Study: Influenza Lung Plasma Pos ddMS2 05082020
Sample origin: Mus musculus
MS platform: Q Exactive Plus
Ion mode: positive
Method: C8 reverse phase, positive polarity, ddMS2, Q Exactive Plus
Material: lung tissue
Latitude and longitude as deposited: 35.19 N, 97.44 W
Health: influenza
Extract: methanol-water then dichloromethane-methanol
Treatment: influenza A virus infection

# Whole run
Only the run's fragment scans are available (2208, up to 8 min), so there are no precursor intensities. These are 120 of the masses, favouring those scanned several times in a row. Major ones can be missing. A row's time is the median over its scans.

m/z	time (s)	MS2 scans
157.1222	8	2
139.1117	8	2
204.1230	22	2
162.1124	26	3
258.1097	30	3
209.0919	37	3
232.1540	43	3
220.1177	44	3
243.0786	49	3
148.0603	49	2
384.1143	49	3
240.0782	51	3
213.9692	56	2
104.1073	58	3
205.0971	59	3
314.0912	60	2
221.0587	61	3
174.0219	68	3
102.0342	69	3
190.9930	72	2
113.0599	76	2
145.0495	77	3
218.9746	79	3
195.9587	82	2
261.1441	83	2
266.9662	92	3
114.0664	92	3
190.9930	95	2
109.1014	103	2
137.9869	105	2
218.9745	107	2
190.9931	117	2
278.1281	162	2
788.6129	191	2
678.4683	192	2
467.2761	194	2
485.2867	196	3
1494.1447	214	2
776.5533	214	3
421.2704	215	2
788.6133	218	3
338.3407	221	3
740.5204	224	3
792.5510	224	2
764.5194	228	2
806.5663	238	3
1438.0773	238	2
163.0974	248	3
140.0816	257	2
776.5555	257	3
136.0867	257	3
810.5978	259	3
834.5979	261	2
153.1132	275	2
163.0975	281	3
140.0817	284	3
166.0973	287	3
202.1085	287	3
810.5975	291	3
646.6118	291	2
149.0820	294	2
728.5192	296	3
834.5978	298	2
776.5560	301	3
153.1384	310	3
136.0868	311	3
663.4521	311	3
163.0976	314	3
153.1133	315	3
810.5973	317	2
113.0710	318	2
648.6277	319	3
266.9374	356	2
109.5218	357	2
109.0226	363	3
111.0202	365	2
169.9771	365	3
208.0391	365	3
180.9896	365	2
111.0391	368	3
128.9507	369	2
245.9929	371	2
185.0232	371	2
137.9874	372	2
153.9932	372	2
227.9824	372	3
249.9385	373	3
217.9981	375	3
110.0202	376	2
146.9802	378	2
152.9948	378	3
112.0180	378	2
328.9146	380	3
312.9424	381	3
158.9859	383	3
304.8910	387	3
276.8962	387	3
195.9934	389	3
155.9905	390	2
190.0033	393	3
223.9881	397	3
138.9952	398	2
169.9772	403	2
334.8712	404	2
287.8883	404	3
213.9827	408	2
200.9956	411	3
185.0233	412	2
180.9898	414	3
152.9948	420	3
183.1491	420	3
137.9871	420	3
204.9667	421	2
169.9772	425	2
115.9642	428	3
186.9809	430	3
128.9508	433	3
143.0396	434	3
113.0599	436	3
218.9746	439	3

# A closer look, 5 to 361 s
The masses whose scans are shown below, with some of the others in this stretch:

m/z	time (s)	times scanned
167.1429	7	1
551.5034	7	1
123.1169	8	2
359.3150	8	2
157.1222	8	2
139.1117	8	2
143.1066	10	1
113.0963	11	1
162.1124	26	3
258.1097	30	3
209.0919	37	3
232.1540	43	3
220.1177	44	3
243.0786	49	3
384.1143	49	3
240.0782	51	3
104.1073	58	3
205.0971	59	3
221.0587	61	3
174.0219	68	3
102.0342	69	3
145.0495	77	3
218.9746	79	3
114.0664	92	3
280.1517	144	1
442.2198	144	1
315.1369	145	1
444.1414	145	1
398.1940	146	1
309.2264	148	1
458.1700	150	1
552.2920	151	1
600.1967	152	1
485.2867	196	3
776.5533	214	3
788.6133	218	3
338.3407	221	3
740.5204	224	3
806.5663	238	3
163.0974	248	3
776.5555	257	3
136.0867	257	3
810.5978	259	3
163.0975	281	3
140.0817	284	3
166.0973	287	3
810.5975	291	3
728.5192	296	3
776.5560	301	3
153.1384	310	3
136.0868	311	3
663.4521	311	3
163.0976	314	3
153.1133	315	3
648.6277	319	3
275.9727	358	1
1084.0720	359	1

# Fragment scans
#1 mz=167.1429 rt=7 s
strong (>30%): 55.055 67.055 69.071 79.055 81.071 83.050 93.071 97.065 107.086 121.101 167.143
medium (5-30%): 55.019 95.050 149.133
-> Ion C11H19O+, likely [M+H]+ of C11H18O; structure open. (p = 0.75).
Ranked candidates for C11H18O [M+H]+: 2,4-Undecadienal, CCCCCCC=CC=CC=O 43%; undec-4-en-1-yn-3-ol, C#CC(O)C=CCCCCCC 11%; none of these 46%
Annotated peaks: 55.019: C3H3O+; 55.055: C4H7+; 67.055: C5H7+; 69.071: C5H9+ (C6H10O lost); 79.055: C6H7+ (C5H12O lost); 81.071: C6H9+ (C5H10O lost); 83.050: C5H7O+ (C6H12 lost); 93.071: C7H9+ (C4H10O lost); 95.050: C6H7O+ (C5H12 lost); 97.065: C6H9O+ (C5H10 lost); 107.086: C8H11+ (C3H8O lost); 121.101: C9H13+ (C2H6O lost); 149.133: C11H17+ (H2O lost); 167.143: C11H19O+ (precursor)

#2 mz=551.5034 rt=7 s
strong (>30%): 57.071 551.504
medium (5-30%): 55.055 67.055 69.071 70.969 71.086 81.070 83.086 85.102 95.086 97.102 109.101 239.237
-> Best ion formula, uncertain: C35H67O4+.
Annotated peaks: 55.055: C4H7+; 57.071: C4H9+; 67.055: C5H7+; 69.071: C5H9+; 71.086: C5H11+; 81.070: C6H9+; 83.086: C6H11+; 85.102: C6H13+; 95.086: C7H11+; 97.102: C7H13+; 109.101: C8H13+; 239.237: C16H31O+; 551.504: C35H67O4+ (precursor)

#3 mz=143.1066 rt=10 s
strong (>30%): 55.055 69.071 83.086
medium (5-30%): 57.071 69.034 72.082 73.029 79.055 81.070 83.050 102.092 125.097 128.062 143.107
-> Ion C8H15O2+, likely [M+H]+ of C8H14O2; structure open. (p = 0.74). Likely class: Lactones.
Ranked candidates for C8H14O2 [M+H]+: gamma-Octanolactone, CCCCC1CCC(=O)O1 21%; CCCC1CCCC(=O)O1 15%; 5-butan-2-yloxolan-2-one, CCC(C)C1CCC(=O)O1 3%; none of these 61%
Annotated peaks: 55.055: C4H7+ (C4H8O2 lost); 57.071: C4H9+ (C4H6O2 lost); 69.034: C4H5O+ (C4H10O lost); 69.071: C5H9+ (C3H6O2 lost); 73.029: C3H5O2+ (C5H10 lost); 79.055: C6H7+; 81.070: C6H9+ (C2H6O2 lost); 83.050: C5H7O+ (C3H8O lost); 83.086: C6H11+ (C2H4O2 lost); 125.097: C8H13O+ (H2O lost); 143.107: C8H15O2+ (precursor)

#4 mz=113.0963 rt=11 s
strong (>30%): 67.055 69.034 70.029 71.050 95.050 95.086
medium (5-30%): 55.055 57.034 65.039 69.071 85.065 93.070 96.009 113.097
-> Ion C7H13O+, likely [M+H]+ of C7H12O; structure open. (p = 0.87). Likely class: Organooxygen compounds.
Ranked candidates for C7H12O [M+H]+: 4-Heptenal, CCC=CCCC=O 26%; 2-methylcyclohexanone, CC1CCCCC1=O 7%; 1-Hepten-3-one, C=CC(=O)CCCC 5%; 1,6-Heptadien-4-ol, C=CCC(O)CC=C 3%; none of these 59%
Annotated peaks: 55.055: C4H7+ (C3H6O lost); 57.034: C3H5O+ (C4H8 lost); 65.039: C5H5+; 67.055: C5H7+ (C2H6O lost); 69.034: C4H5O+ (C3H8 lost); 69.071: C5H9+ (C2H4O lost); 71.050: C4H7O+ (C3H6 lost); 85.065: C5H9O+ (C2H4 lost); 95.086: C7H11+ (H2O lost); 113.097: C7H13O+ (precursor)

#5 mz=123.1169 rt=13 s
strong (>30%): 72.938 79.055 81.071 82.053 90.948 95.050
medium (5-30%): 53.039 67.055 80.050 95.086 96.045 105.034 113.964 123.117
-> Best ion formula, uncertain: C9H15+.

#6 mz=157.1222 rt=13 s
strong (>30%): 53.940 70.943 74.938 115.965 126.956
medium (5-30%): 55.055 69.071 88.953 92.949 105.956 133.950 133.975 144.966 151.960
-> Best ion formula, uncertain: C9H17O2+. Some main peaks are unassigned, so the spectrum may be mixed.

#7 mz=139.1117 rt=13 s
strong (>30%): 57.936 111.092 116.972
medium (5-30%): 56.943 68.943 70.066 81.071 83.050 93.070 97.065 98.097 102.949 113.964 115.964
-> Mass differences fit C3H6 to 97.065, C2H6O to 93.070, C4H8 to 83.050. Low-mass fragments fit 111.092 C6H11N2+, 98.097 C6H12N+, 97.065 C6H9O+, 93.070 C7H9+, 83.050 C5H7O+, 81.071 C6H9+, 70.066 C4H8N+. No confident formula. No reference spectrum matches.

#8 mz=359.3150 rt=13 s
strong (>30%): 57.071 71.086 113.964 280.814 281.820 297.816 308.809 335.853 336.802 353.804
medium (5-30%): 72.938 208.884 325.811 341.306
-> Ion formula C21H43O4+; adduct and structure open. Some main peaks are unassigned, so the spectrum may be mixed.

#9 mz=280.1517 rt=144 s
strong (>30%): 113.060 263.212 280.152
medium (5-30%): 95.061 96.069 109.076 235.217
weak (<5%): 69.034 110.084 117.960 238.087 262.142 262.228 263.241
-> Low-mass fragments fit 113.060 C6H9O2+, 109.076 C6H9N2+, 95.061 C5H7N2+. No confident formula. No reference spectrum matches.

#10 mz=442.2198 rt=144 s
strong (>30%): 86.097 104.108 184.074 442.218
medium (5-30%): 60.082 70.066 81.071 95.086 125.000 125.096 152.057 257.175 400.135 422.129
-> Ion C18H37NO9P+, likely [M+H]+ of C18H36NO9P; structure open. (p = 0.86). Likely class: Glycerophospholipids.
Annotated peaks: 60.082: C3H10N+; 70.066: C4H8N+; 81.071: C6H9+; 86.097: C5H12N+; 95.086: C7H11+; 104.108: C5H14NO+; 125.000: C2H6O4P+; 125.096: C8H13O+; 184.074: C5H15NO4P+; 257.175: C14H25O4+; 442.218: C18H37NO9P+ (precursor)

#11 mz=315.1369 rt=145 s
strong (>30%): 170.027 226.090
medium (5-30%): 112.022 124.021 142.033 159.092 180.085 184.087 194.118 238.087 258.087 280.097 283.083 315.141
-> Best ion formula, uncertain: C14H23N2O4S+. This ion alone may not settle the call. (p = 0.55).
Annotated peaks: 112.022: C5H6NS+; 124.021: C6H6NS+; 142.033: C6H8NOS+; 159.092: C10H11N2+; 170.027: C7H8NO2S+; 180.085: C10H14NS+; 194.118: C11H16NO2+; 226.090: C11H16NO2S+ (C3H7NO2 lost); 315.141: C14H23N2O4S+ (precursor)

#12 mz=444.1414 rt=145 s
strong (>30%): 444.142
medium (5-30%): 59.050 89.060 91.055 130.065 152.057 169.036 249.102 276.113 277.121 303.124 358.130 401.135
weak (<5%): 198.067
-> Mass differences fit C2H8NO4P to 303.124. Low-mass fragments fit 130.065 C9H8N+, 91.055 C7H7+, 89.060 C4H9O2+, 59.050 C3H7O+. No confident formula. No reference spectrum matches.

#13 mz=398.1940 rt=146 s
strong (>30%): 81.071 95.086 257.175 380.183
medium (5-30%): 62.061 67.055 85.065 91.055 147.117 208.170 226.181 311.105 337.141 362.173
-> Low-mass fragments fit 147.117 C11H15+, 95.086 C7H11+, 91.055 C7H7+, 85.065 C5H9O+, 81.071 C6H9+, 67.055 C5H7+, 62.061 C2H8NO+. No confident formula. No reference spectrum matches.

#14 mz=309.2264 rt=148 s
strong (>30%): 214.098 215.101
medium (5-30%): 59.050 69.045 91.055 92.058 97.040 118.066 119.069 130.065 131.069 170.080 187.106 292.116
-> Best ion formula, uncertain: C15H33O6+.

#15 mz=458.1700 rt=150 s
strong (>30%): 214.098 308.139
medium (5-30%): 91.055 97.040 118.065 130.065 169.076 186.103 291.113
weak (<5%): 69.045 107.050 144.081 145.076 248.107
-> Best ion formula, uncertain: C26H24N3O5+.

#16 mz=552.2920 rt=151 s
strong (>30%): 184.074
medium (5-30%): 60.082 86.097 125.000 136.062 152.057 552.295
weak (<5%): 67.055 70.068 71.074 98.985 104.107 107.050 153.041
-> Low-mass fragments fit 86.097 C5H12N+, 60.082 C3H10N+. No confident formula. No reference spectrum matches.

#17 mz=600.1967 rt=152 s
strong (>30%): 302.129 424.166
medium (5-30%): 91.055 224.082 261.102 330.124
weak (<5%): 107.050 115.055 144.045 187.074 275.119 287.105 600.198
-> Tentatively O=C(O)C1OC(Oc2c(Cc3ccc(O)cc3)nc3c(Cc4ccccc4)nc(-c4ccc(O)cc4)cn23)C(O)C(O)C1O or a related isomer (C32H29N3O9, [M+H]+). (p = 0.51).
Ranked candidates for C32H29N3O9 [M+H]+: O=C(O)C1OC(Oc2c(Cc3ccc(O)cc3)nc3c(Cc4ccccc4)nc(-c4ccc(O)cc4)cn23)C(O)C(O)C1O 39%; none of these 61%
Annotated peaks: 91.055: C7H7+; 224.082: C13H10N3O+; 261.102: C17H13N2O+; 330.124: C17H18N2O5+•; 424.166: C26H22N3O3+; 600.198: C32H30N3O9+ (precursor)

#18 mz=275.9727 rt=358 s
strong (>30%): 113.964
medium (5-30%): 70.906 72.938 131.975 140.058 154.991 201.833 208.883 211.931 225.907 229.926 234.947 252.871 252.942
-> Reads as inorganic or metal-containing ion. (p = 0.80)

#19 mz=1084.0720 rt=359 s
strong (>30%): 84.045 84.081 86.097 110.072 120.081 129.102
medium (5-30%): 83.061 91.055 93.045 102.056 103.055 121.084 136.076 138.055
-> Low-mass fragments fit 138.055 C7H8NO2+, 120.081 C8H10N+, 110.072 C5H8N3+, 103.055 C8H7+, 102.056 C4H8NO2+, 93.045 C5H5N2+, 91.055 C7H7+, 86.097 C5H12N+, 84.081 C5H10N+, 84.045 C4H6NO+, 83.061 C4H7N2+. No confident formula. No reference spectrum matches.

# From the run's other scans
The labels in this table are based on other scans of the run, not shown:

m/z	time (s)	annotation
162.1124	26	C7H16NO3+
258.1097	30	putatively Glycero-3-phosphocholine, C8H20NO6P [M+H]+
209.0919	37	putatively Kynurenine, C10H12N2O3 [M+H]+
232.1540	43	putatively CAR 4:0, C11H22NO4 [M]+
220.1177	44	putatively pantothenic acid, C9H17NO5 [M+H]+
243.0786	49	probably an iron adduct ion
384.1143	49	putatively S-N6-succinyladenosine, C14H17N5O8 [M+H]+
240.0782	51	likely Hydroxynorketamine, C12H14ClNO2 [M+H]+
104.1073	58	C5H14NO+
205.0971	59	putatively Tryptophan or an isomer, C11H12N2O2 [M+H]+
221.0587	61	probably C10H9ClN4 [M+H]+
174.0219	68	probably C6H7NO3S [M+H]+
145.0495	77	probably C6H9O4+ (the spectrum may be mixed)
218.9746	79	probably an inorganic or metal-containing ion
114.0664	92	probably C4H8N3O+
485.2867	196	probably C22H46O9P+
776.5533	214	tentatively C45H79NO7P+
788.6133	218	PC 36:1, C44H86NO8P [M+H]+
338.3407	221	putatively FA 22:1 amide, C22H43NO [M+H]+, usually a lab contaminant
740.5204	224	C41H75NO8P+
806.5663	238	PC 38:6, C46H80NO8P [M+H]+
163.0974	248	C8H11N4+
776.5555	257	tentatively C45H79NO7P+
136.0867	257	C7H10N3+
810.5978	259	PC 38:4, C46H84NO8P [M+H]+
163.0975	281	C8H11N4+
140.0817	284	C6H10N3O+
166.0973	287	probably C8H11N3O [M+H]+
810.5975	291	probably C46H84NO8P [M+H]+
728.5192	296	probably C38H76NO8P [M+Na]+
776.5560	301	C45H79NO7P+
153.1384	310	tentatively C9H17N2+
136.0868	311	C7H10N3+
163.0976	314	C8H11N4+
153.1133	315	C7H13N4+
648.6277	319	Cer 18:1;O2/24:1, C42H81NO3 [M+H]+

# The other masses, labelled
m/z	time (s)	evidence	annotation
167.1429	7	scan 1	probably C11H18O [M+H]+
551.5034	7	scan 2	tentatively C35H67O4+
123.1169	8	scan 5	tentatively C9H15+
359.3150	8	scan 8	probably C21H43O4+ (the spectrum may be mixed)
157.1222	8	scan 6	tentatively C9H17O2+ (the spectrum may be mixed)
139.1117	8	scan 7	unknown
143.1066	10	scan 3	probably C8H14O2 [M+H]+
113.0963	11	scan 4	probably C7H12O [M+H]+
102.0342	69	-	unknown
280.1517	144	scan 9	unknown
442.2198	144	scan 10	probably C18H36NO9P [M+H]+
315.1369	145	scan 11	tentatively C14H23N2O4S+
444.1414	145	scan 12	unknown
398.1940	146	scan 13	unknown
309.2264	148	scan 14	tentatively C15H33O6+
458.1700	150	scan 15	tentatively C26H24N3O5+
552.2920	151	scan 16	unknown
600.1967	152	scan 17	tentatively O=C(O)C1OC(Oc2c(Cc3ccc(O)cc3)nc3c(Cc4ccccc4)nc(-c4ccc(O)cc4)cn23)C(O)C(O)C1O or an isomer, C32H29N3O9 [M+H]+
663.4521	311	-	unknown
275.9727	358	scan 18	probably an inorganic or metal-containing ion
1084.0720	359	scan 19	unknown